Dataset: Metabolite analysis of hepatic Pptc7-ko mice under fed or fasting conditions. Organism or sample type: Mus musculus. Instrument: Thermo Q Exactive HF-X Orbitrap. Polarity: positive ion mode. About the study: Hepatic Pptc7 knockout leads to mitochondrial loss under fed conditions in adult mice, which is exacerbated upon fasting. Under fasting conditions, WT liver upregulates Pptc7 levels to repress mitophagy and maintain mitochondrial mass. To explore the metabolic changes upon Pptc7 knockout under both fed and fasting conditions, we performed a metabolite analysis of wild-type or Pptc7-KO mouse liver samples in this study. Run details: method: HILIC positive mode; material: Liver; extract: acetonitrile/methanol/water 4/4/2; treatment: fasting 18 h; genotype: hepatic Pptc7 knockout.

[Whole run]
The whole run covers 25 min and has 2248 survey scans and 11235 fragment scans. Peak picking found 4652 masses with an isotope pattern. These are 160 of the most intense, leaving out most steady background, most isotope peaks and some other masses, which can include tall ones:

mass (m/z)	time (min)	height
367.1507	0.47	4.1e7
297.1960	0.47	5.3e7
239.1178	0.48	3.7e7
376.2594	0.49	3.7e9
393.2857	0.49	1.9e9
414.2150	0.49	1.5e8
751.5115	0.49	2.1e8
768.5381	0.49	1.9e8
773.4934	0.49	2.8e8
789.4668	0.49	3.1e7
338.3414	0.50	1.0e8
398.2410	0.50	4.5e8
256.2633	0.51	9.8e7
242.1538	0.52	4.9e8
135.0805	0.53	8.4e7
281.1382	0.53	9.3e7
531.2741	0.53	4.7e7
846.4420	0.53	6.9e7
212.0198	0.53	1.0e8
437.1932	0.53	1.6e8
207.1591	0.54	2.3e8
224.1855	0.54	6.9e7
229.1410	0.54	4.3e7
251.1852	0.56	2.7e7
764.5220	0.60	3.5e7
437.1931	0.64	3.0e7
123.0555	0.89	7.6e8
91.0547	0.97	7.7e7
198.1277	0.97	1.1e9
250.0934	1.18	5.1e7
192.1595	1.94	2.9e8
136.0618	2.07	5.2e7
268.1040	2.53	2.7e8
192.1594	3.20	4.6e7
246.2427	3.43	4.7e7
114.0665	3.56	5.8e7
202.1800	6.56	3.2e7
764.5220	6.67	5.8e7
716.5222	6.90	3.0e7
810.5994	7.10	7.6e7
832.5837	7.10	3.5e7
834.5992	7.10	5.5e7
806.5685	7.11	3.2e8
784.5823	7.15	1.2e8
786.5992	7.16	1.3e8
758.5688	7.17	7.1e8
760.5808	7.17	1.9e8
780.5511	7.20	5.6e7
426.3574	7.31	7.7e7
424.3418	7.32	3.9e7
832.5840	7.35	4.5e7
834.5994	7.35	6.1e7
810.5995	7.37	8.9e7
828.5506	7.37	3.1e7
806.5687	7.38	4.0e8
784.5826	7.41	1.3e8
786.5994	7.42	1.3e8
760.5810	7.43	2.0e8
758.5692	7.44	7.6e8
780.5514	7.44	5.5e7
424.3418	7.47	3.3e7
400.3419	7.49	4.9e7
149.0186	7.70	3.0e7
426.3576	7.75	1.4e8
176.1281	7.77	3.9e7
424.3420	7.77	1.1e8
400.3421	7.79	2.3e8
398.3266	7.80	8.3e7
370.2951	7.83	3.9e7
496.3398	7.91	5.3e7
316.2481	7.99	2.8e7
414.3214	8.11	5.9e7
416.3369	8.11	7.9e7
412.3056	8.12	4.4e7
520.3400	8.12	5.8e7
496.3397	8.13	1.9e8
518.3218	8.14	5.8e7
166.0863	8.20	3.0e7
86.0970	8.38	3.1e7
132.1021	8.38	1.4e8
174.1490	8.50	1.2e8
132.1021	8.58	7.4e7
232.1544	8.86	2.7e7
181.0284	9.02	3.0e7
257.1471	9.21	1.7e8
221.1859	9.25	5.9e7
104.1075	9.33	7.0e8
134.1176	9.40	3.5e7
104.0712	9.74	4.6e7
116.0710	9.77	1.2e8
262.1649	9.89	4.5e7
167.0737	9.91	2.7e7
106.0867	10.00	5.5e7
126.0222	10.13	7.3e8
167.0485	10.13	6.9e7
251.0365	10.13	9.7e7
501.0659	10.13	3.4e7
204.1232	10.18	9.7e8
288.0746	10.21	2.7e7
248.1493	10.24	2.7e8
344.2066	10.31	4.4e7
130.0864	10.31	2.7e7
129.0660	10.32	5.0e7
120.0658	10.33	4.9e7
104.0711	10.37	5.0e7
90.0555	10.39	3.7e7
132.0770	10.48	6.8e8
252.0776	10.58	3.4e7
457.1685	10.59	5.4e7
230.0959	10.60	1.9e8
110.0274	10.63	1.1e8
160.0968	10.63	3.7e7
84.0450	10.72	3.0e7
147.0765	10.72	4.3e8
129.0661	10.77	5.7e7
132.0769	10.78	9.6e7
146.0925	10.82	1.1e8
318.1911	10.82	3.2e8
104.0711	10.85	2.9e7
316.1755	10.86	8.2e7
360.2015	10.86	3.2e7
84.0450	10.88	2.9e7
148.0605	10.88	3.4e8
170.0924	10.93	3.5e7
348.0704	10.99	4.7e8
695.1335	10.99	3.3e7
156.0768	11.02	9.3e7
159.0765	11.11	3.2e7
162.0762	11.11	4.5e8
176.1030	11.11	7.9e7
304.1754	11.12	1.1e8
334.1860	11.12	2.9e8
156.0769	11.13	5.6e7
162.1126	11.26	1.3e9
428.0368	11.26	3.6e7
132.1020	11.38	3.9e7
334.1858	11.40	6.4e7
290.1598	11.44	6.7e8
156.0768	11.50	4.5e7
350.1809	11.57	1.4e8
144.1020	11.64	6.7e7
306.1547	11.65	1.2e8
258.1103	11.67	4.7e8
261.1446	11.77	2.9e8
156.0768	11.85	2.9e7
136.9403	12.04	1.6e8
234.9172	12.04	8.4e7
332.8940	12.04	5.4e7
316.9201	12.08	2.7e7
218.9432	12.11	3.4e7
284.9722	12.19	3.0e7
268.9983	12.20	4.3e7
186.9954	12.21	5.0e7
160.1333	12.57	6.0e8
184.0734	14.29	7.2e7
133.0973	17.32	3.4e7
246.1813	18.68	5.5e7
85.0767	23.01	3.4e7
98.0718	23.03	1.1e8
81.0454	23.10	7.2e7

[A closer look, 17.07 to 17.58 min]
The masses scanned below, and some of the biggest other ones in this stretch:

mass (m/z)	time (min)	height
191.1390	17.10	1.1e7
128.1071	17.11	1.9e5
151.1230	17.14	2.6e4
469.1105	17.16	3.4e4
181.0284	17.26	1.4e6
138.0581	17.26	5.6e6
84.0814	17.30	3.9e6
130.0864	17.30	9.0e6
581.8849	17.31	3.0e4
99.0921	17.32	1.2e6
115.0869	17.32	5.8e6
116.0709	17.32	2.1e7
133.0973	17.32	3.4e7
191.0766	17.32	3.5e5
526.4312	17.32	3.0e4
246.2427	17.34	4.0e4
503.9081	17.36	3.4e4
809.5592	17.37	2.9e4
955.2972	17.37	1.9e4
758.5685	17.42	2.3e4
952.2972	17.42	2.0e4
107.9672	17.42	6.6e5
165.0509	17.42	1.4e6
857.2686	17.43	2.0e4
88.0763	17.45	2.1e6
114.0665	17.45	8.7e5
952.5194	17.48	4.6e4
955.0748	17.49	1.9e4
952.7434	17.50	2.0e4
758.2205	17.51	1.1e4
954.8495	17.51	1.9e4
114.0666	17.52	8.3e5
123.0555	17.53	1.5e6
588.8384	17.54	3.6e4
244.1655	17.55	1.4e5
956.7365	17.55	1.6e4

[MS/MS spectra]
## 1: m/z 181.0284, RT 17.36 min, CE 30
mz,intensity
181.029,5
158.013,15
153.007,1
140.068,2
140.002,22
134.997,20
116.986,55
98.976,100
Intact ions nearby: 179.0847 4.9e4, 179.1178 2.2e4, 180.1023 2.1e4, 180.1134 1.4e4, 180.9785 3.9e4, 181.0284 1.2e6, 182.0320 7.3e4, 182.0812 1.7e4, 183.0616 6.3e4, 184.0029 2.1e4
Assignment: Reads as calcium adduct ion (CaC6H9N2O2+).

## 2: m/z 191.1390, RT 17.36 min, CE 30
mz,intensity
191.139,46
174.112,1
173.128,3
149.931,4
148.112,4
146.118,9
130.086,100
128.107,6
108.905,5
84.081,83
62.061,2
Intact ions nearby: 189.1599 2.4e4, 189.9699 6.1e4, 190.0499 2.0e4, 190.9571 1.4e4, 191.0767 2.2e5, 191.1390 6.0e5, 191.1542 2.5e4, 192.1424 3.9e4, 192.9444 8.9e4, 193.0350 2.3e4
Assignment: [M+H]+ of C8H18N2O3, probably 2-amino-6-(2-hydroxyethylamino)hexanoic acid, NC(CCCCNCCO)C(=O)O. Class: Carboxylic acids and derivatives.
Candidates for C8H18N2O3 [M+H]+, with the chance of each:
0.74 2-amino-6-(2-hydroxyethylamino)hexanoic acid, NC(CCCCNCCO)C(=O)O
0.26 not listed

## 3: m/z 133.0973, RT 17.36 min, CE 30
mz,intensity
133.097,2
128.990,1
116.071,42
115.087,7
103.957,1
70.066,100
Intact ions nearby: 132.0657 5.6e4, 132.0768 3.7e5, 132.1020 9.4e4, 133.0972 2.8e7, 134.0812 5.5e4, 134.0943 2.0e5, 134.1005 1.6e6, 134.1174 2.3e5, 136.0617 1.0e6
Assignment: Precursor loses NH3 to 116.071. Assigned ions: 116.071 C5H10NO2+, 70.066 C4H8N+. [M+H]+ of C5H12N2O2, probably Ornithine, NCCCC(N)C(=O)O. Class: Carboxylic acids and derivatives.
Candidates for C5H12N2O2 [M+H]+, with the chance of each:
0.83 Ornithine, NCCCC(N)C(=O)O
0.17 not listed

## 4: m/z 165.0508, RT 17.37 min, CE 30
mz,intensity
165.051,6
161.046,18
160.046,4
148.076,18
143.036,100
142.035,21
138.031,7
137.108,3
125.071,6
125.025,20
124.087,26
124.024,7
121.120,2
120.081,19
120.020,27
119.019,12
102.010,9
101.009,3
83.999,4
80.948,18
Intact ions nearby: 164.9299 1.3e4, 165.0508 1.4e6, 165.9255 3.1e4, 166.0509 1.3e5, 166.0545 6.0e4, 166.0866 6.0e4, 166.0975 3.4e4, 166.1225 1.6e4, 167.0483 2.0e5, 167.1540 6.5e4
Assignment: Reads as magnesium adduct ion (MgC6H9N2O2+). This scan alone may not settle the call.

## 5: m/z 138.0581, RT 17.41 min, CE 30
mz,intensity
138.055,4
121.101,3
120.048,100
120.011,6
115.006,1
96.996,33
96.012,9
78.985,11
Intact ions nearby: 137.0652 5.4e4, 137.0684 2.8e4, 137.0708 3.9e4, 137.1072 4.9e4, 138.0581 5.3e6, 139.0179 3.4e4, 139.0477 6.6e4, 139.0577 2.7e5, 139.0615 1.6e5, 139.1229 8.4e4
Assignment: Precursor loses H2O to 120.048, C3H9N to 78.985. Formula: undetermined. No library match.

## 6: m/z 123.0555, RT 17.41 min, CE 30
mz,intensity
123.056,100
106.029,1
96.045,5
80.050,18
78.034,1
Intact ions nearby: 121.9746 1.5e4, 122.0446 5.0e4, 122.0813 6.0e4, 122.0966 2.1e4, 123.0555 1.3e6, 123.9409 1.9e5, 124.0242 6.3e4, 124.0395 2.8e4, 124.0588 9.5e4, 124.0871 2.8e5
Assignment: Precursor loses HCN to 96.045, HNCO to 80.050. [M+H]+ of C6H6N2O; best candidate, uncertain: Nicotinamide, NC(=O)c1cccnc1. Class: Pyridines and derivatives.
Candidates for C6H6N2O [M+H]+, with the chance of each:
0.65 Nicotinamide, NC(=O)c1cccnc1
0.35 not listed

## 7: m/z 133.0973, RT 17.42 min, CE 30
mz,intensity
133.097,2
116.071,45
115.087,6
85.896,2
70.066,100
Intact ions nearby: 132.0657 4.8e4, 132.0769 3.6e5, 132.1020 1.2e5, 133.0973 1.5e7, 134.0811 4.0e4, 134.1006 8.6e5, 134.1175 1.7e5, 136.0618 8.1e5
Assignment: Precursor loses NH3 to 116.071. [M+H]+ of C5H12N2O2, probably Ornithine, NCCCC(N)C(=O)O. Class: Carboxylic acids and derivatives.
Candidates for C5H12N2O2 [M+H]+, with the chance of each:
0.83 Ornithine, NCCCC(N)C(=O)O
0.17 not listed

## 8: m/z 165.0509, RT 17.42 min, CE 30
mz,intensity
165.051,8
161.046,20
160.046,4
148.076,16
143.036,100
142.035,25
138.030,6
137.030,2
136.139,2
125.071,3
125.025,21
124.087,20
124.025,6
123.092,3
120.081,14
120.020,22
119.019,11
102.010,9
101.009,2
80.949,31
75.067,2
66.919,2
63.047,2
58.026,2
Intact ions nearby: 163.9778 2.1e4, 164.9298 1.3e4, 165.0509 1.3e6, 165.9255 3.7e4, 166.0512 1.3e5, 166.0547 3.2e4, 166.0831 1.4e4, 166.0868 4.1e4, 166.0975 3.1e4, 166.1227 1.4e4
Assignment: Reads as magnesium adduct ion (MgC6H9N2O2+). This scan alone may not settle the call.

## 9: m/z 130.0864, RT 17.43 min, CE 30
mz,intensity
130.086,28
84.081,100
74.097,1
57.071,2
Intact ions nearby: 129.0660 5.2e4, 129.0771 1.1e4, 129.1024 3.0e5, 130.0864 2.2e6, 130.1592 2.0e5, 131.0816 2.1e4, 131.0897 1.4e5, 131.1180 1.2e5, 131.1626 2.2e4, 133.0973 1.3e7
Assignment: Precursor loses CH2O2 to 84.081. Ion C6H12NO2+, likely [M+H]+ of C6H11NO2; structure open.

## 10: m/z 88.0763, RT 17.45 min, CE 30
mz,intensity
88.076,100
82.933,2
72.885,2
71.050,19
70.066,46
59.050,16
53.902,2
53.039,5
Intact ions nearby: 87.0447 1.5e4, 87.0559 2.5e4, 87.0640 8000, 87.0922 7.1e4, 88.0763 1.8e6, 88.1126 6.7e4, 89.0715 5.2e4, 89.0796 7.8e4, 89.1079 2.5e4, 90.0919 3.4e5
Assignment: Precursor loses NH3 to 71.050, H2O to 70.066, H2O + NH3 to 53.039. Ion C4H10NO+, likely [M+H]+ of C4H9NO; structure open.
Candidates for C4H9NO [M+H]+, with the chance of each:
0.12 3-aminobut-3-en-2-ol, C=C(N)C(C)O
0.04 1-aminobut-3-en-1-ol, C=CCC(N)O
0.04 2-methylazetidin-2-ol, CC1(O)CCN1
0.80 not listed

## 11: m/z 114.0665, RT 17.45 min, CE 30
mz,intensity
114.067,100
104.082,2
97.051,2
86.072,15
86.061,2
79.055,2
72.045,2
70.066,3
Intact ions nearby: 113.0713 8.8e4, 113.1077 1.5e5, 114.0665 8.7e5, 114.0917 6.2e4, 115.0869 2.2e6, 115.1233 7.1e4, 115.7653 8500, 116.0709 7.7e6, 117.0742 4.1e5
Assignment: Precursor loses CO to 86.072. Tentatively Creatinine, CN1CC(=O)NC1=N or a related isomer (C4H7N3O, [M+H]+). Class: Carboxylic acids and derivatives.
Candidates, with the chance of each:
0.37 Creatinine, CN1CC(=O)NC1=N as [M+H]+
0.07 Creatine, CN(CC(=O)O)C(=N)N as [M+H-H2O]+
0.56 not listed

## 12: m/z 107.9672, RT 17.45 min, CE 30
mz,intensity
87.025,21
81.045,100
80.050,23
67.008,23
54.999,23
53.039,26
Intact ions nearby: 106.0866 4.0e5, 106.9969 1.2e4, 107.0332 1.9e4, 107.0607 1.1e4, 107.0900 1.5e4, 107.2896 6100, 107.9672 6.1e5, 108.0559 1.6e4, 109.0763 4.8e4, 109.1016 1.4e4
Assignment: Formula: undetermined. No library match.

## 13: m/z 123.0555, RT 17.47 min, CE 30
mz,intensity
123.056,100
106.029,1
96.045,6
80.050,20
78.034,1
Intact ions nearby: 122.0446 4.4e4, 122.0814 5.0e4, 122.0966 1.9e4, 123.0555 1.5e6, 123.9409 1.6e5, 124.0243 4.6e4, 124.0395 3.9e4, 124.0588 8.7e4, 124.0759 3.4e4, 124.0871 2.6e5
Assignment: Precursor loses HCN to 96.045, HNCO to 80.050. [M+H]+ of C6H6N2O; best candidate, uncertain: Nicotinamide, NC(=O)c1cccnc1. Class: Pyridines and derivatives.
Candidates for C6H6N2O [M+H]+, with the chance of each:
0.65 Nicotinamide, NC(=O)c1cccnc1
0.35 not listed

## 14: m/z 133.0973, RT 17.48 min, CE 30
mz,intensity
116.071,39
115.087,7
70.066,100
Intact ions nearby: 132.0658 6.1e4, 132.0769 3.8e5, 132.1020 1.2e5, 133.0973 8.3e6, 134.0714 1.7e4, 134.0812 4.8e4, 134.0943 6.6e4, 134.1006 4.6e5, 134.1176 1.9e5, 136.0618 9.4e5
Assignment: Precursor loses NH3 to 116.071. [M+H]+ of C5H12N2O2, probably Ornithine, NCCCC(N)C(=O)O. Class: Carboxylic acids and derivatives.
Candidates for C5H12N2O2 [M+H]+, with the chance of each:
0.83 Ornithine, NCCCC(N)C(=O)O
0.17 not listed

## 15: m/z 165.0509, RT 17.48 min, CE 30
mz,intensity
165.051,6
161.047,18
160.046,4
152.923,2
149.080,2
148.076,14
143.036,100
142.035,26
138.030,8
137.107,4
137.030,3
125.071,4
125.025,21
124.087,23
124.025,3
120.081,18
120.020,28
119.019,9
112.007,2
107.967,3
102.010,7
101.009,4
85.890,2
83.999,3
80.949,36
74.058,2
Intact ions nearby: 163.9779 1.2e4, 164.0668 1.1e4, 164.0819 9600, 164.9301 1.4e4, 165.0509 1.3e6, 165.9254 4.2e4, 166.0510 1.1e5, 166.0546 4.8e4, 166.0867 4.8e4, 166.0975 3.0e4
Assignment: Reads as magnesium adduct ion (MgC6H9N2O2+). This scan alone may not settle the call.

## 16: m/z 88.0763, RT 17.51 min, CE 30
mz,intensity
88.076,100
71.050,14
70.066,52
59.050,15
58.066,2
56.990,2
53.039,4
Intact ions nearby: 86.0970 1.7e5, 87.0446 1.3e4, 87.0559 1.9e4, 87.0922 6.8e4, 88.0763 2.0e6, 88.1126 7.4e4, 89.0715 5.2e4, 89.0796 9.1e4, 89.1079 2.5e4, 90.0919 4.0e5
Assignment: Precursor loses NH3 to 71.050, H2O to 70.066. Ion C4H10NO+, likely [M+H]+ of C4H9NO; structure open.
Candidates for C4H9NO [M+H]+, with the chance of each:
0.12 3-aminobut-3-en-2-ol, C=C(N)C(C)O
0.04 1-aminobut-3-en-1-ol, C=CCC(N)O
0.04 2-methylazetidin-2-ol, CC1(O)CCN1
0.80 not listed

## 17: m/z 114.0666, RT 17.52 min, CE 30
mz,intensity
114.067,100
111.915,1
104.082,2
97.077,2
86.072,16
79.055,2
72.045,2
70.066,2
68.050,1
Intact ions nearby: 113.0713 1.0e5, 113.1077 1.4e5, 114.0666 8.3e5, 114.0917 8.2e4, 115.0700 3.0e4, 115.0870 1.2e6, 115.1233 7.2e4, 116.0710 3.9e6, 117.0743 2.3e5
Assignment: Precursor loses CO to 86.072. Peaks explained: 86.072 C3H8N3+, 72.045 C3H6NO+. Tentatively Creatinine, CN1CC(=O)NC1=N or a related isomer (C4H7N3O, [M+H]+). Class: Carboxylic acids and derivatives.
Candidates, with the chance of each:
0.38 Creatinine, CN1CC(=O)NC1=N as [M+H]+
0.07 Creatine, CN(CC(=O)O)C(=N)N as [M+H-H2O]+
0.55 not listed

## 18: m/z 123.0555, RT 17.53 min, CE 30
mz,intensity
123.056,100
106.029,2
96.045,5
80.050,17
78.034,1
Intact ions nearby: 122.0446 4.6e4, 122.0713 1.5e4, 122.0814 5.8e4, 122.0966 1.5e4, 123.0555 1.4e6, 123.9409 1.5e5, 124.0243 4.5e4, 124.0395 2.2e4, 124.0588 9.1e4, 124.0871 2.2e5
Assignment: Precursor loses HCN to 96.045, HNCO to 80.050. [M+H]+ of C6H6N2O; best candidate, uncertain: Nicotinamide, NC(=O)c1cccnc1. Class: Pyridines and derivatives.
Candidates for C6H6N2O [M+H]+, with the chance of each:
0.65 Nicotinamide, NC(=O)c1cccnc1
0.35 not listed

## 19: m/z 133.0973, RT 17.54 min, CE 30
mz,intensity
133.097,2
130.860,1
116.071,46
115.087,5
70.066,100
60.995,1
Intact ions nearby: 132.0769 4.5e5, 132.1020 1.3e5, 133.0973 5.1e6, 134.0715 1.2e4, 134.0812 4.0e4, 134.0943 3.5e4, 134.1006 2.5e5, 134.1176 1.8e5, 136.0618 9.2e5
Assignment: Precursor loses NH3 to 116.071. [M+H]+ of C5H12N2O2, probably Ornithine, NCCCC(N)C(=O)O. Class: Carboxylic acids and derivatives.
Candidates for C5H12N2O2 [M+H]+, with the chance of each:
0.83 Ornithine, NCCCC(N)C(=O)O
0.17 not listed

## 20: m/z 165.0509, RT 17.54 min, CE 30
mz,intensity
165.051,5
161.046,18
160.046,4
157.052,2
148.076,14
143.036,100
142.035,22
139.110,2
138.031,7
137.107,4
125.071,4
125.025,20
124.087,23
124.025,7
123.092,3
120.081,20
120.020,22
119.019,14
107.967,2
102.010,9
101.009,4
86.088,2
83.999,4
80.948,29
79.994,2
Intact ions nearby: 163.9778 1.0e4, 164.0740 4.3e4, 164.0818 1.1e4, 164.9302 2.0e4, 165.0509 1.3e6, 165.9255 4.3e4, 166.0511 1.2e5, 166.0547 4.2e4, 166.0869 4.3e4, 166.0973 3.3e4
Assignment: Reads as magnesium adduct ion (MgC6H9N2O2+). This scan alone may not settle the call.

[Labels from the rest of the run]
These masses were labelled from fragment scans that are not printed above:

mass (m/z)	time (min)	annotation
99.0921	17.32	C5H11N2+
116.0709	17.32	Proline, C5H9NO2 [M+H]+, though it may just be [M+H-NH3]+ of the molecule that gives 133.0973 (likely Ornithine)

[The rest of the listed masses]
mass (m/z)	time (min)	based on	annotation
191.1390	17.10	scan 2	likely 2-amino-6-(2-hydroxyethylamino)hexanoic acid, C8H18N2O3 [M+H]+
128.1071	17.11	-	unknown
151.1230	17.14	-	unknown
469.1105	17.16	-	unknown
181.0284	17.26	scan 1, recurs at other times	probably a calcium adduct ion (perhaps background, or a peak's tail)
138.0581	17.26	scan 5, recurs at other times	unknown (perhaps background, or a peak's tail)
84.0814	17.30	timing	probably an in-source fragment of the molecule that gives 130.0864 (C6H11NO2)
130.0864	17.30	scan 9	probably C6H11NO2 [M+H]+
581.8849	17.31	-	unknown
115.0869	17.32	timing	probably [M+H-H2O]+ of the molecule that gives 133.0973 (likely Ornithine)
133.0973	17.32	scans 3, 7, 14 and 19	likely Ornithine, C5H12N2O2 [M+H]+
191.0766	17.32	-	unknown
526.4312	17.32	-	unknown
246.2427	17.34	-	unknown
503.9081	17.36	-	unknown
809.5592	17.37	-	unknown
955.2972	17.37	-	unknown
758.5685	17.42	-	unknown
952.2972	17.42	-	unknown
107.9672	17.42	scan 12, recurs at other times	unknown (perhaps background, or a peak's tail)
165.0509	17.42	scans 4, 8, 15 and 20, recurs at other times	probably a magnesium adduct ion (perhaps background, or a peak's tail)
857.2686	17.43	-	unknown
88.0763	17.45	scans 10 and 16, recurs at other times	probably C4H9NO [M+H]+ (perhaps background, or a peak's tail)
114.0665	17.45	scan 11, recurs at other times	tentatively Creatinine or an isomer, C4H7N3O [M+H]+ (perhaps background, or a peak's tail)
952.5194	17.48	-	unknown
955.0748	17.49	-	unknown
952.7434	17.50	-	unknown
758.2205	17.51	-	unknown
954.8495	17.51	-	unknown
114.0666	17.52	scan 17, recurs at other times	tentatively Creatinine or an isomer, C4H7N3O [M+H]+ (perhaps background, or a peak's tail)
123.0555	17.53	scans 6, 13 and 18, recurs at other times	tentatively Nicotinamide, C6H6N2O [M+H]+ (perhaps background, or a peak's tail)
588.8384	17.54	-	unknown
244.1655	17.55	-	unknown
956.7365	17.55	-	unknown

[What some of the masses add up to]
- At 17.30 min, 2 masses probably come from one molecule, C6H11NO2: 130.0864 [M+H]+ and 84.0814 fragment.
- At 17.32 min, 2 masses probably come from one molecule, likely Ornithine (C5H12N2O2): 133.0973 [M+H]+ and 115.0869 [M+H-H2O]+.